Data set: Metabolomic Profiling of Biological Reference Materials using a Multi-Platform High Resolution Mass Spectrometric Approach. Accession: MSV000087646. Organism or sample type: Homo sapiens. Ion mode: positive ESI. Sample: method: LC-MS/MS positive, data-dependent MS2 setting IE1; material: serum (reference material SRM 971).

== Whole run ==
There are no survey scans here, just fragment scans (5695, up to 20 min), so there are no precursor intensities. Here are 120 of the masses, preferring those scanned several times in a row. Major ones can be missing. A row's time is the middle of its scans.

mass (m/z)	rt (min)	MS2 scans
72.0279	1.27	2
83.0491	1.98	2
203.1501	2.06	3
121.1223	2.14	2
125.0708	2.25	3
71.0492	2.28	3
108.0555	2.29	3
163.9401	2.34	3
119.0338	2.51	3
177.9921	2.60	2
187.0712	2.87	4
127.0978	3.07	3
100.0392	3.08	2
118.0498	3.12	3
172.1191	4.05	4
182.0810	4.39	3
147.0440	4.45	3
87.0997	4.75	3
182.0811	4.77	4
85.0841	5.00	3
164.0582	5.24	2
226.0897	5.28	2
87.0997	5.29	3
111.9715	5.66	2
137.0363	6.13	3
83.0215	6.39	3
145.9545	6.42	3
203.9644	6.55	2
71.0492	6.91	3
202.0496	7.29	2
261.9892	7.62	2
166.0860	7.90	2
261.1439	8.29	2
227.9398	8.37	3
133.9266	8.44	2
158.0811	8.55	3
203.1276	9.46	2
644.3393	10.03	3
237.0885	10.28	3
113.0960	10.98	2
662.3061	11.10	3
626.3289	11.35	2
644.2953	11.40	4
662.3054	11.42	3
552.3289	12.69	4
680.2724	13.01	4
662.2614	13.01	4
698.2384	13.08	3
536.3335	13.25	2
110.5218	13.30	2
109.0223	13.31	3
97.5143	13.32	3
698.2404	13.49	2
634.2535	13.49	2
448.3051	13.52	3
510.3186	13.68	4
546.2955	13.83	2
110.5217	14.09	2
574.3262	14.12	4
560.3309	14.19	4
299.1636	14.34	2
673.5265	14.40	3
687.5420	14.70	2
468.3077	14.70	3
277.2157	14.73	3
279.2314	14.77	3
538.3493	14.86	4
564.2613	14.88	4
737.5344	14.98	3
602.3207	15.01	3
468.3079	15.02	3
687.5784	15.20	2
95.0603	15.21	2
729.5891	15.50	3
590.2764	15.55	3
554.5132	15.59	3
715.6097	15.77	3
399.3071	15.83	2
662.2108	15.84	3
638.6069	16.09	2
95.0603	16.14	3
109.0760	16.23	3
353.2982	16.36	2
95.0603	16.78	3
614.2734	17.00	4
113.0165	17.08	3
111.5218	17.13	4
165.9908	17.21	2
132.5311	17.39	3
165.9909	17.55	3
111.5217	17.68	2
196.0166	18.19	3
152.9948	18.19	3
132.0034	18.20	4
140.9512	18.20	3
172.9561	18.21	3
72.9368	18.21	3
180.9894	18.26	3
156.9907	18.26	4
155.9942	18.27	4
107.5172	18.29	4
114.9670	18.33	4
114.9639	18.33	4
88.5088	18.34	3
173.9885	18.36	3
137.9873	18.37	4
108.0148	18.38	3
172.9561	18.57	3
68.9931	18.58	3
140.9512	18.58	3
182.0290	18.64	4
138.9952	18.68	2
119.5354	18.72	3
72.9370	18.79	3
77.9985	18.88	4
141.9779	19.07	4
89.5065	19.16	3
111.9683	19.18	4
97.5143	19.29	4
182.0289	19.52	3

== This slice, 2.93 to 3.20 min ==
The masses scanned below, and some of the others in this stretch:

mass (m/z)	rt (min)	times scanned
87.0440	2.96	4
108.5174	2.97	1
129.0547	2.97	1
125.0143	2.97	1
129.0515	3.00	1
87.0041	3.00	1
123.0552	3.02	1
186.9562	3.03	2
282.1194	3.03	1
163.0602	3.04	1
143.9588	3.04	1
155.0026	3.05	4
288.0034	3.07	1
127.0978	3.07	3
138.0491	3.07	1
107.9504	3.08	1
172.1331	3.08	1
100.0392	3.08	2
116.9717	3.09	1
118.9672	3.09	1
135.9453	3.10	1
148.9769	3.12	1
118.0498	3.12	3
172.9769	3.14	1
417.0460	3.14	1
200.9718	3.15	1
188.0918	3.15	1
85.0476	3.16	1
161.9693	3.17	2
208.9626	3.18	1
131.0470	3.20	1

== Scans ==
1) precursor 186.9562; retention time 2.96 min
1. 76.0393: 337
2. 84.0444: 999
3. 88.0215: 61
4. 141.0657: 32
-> Likely inorganic or metal-containing ion. This scan alone may not settle the call. Estimated probability 0.78.

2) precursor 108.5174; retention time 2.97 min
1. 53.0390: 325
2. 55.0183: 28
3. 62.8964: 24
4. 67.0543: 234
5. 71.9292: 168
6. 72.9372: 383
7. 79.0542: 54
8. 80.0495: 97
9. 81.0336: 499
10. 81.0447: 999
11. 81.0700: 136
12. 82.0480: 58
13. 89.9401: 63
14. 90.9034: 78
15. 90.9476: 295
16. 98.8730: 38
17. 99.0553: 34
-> Unassigned.

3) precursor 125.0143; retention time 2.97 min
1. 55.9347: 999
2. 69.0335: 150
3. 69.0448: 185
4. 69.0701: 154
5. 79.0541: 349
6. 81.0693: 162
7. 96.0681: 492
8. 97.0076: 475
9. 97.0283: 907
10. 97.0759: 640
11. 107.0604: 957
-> No annotation.

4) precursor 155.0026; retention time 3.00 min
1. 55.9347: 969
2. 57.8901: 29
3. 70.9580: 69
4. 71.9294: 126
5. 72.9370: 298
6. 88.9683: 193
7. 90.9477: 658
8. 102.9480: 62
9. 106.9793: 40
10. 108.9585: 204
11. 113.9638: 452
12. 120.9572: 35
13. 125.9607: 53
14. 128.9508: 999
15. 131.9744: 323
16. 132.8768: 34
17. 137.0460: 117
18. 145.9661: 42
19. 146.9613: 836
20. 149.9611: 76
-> Likely inorganic or metal-containing ion. Estimated probability 0.80.

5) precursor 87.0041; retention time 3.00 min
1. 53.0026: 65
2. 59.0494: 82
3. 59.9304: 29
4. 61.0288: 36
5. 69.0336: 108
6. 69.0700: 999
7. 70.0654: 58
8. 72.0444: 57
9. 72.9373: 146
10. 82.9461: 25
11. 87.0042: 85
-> No confident match or formula.

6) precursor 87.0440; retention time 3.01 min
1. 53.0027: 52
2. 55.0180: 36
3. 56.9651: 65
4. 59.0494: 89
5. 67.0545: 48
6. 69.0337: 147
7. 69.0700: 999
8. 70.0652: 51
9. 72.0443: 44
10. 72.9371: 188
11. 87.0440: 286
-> Composition C4H7O2+; not identified further. This scan alone may not settle the call.

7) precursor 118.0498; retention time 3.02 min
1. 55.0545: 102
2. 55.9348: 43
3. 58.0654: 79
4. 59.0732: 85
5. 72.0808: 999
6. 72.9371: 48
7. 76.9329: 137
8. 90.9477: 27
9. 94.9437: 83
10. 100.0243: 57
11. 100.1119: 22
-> Ion formula probably C4H8NO3+.

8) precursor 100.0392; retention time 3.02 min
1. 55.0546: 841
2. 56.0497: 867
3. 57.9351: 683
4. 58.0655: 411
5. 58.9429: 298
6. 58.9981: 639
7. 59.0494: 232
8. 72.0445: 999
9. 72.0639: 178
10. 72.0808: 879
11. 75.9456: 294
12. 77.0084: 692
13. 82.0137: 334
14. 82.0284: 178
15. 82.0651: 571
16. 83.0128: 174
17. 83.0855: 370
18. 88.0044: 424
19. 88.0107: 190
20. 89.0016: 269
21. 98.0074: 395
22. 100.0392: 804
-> Composition C4H6NO2+; not identified further.

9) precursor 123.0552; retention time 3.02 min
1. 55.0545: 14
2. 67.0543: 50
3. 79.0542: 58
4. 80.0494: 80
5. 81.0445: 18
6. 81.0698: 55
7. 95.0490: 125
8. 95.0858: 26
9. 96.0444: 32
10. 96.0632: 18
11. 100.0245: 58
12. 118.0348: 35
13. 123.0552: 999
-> C6H7N2O+; most likely C6H6N2O as [M+H]+. No structure assigned.

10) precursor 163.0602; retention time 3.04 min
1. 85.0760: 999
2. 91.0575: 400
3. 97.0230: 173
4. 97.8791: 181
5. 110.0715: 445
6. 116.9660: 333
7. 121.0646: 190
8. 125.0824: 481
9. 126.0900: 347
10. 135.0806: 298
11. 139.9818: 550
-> Ion formula probably C6H11O5+. Another ion of the same compound would help confirm this.

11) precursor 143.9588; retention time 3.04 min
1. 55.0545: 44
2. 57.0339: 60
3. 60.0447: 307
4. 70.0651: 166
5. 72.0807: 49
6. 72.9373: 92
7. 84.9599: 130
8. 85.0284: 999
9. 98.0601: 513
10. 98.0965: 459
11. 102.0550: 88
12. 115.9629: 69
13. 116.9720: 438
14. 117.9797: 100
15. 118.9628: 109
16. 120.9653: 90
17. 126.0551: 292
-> Likely inorganic or metal-containing ion. Estimated probability 0.80.

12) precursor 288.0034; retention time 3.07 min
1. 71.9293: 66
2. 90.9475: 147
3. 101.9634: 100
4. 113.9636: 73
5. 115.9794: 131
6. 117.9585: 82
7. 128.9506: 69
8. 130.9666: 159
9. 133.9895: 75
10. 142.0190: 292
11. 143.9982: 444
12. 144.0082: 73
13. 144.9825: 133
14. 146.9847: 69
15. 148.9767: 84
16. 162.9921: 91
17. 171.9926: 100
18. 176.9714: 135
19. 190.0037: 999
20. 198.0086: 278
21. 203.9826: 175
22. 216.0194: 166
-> Likely iron adduct ion: FeC8H12N2O6+. Estimated probability 0.88.

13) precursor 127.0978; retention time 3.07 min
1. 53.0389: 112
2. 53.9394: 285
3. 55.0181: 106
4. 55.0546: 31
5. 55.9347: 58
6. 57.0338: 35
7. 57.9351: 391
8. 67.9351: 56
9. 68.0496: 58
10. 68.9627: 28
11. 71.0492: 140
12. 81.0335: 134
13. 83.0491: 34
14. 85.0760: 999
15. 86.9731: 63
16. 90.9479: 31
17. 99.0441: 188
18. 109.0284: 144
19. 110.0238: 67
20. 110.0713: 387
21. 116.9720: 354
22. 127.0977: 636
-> C5H11N4+; most likely C5H10N4 as [M+H]+. No structure assigned.

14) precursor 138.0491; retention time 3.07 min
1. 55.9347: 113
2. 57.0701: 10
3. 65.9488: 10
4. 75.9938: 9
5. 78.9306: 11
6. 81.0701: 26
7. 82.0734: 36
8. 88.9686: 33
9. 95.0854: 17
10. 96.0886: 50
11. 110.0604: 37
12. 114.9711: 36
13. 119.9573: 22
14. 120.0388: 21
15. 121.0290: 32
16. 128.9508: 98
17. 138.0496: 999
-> Ion formula probably C5H5N4O+. The selected precursor is its M+1 isotope peak.

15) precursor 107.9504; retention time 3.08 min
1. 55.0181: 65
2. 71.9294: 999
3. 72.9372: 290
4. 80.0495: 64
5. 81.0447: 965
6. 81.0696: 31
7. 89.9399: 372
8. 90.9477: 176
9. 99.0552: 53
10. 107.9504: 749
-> Likely inorganic or metal-containing ion. Estimated probability 0.80.

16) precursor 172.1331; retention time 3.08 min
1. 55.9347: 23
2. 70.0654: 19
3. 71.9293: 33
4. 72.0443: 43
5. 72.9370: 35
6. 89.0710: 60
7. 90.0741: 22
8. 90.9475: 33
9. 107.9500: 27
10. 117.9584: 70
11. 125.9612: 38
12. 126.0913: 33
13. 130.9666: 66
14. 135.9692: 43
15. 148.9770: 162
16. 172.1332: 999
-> Ion formula probably C9H18NO2+.

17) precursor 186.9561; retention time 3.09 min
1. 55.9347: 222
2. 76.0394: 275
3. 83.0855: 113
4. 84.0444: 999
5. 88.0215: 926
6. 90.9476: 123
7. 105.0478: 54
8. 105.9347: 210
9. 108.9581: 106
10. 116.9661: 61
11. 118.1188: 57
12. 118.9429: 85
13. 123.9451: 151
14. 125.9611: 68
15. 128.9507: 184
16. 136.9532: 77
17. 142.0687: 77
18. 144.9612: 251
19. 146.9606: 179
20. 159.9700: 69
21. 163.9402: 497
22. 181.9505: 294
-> Likely inorganic or metal-containing ion. This scan alone may not settle the call. Estimated probability 0.78.

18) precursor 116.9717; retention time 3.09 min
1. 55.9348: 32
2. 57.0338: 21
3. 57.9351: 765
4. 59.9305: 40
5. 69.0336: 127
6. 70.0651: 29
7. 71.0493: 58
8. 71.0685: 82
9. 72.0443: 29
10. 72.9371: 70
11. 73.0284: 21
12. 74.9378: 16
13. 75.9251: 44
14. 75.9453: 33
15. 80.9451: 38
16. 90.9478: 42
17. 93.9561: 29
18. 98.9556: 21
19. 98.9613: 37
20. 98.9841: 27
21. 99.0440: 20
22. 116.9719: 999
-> Likely inorganic or metal-containing ion. Estimated probability 0.80.

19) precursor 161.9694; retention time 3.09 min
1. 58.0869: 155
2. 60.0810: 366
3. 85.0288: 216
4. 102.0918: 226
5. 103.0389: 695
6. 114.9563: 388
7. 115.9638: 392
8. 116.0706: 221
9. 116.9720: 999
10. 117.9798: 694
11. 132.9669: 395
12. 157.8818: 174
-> Likely inorganic or metal-containing ion. Estimated probability 0.80.

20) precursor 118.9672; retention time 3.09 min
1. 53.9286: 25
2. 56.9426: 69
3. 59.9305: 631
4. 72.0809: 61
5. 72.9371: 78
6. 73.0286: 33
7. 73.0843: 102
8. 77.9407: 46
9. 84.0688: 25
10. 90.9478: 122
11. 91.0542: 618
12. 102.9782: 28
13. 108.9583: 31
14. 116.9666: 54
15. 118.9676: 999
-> Likely inorganic or metal-containing ion. Estimated probability 0.80.

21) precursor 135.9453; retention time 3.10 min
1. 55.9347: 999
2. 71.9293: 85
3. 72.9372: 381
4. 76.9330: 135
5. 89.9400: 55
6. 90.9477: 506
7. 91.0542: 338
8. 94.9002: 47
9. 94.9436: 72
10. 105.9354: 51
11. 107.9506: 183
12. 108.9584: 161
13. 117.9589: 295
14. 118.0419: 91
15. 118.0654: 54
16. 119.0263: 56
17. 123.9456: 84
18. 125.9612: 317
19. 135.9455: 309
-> Likely inorganic or metal-containing ion. Estimated probability 0.80.

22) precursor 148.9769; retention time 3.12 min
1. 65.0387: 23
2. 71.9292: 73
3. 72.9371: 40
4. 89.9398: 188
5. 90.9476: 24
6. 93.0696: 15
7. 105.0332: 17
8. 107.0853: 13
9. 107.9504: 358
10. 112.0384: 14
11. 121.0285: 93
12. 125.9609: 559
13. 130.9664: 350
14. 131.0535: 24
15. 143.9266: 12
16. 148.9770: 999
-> Likely inorganic or metal-containing ion. Estimated probability 0.80.

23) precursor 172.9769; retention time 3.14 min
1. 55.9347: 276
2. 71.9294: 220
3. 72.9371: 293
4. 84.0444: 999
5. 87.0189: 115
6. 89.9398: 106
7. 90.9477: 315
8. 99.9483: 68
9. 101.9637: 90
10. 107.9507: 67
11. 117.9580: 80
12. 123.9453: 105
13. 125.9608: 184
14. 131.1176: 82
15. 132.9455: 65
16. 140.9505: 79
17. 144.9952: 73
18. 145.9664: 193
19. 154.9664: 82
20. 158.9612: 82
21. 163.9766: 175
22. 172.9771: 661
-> Likely inorganic or metal-containing ion. Estimated probability 0.80.

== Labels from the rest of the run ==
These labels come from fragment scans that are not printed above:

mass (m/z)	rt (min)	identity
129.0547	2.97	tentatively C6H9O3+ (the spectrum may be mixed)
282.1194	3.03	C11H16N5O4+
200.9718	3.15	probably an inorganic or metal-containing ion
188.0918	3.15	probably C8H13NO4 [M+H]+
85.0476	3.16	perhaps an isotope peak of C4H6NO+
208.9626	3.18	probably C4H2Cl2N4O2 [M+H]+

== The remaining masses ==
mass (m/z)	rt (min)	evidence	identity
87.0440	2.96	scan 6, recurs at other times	probably C4H7O2+ (perhaps background, or a peak's tail)
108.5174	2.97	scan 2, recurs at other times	unknown (perhaps background, or a peak's tail)
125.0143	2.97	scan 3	unknown
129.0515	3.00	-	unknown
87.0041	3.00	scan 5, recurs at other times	unknown (perhaps background, or a peak's tail)
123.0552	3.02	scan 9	probably C6H6N2O [M+H]+
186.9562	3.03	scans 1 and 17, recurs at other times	probably an inorganic or metal-containing ion (perhaps background, or a peak's tail)
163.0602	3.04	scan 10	tentatively C6H11O5+
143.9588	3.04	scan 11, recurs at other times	probably an inorganic or metal-containing ion (perhaps background, or a peak's tail)
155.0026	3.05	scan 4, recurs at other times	probably an inorganic or metal-containing ion (perhaps background, or a peak's tail)
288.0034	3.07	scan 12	probably an iron adduct ion
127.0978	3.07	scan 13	probably C5H10N4 [M+H]+
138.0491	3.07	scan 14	perhaps an isotope peak of C5H5N4O+
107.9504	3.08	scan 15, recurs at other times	probably an inorganic or metal-containing ion (perhaps background, or a peak's tail)
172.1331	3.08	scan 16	tentatively C9H18NO2+
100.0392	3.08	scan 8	probably C4H6NO2+
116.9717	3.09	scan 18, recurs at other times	probably an inorganic or metal-containing ion (perhaps background, or a peak's tail)
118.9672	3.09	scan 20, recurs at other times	probably an inorganic or metal-containing ion (perhaps background, or a peak's tail)
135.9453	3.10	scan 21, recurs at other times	probably an inorganic or metal-containing ion (perhaps background, or a peak's tail)
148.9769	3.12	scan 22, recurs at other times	probably an inorganic or metal-containing ion (perhaps background, or a peak's tail)
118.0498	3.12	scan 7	tentatively C4H8NO3+
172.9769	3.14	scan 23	probably an inorganic or metal-containing ion
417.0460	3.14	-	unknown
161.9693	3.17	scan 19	probably an inorganic or metal-containing ion
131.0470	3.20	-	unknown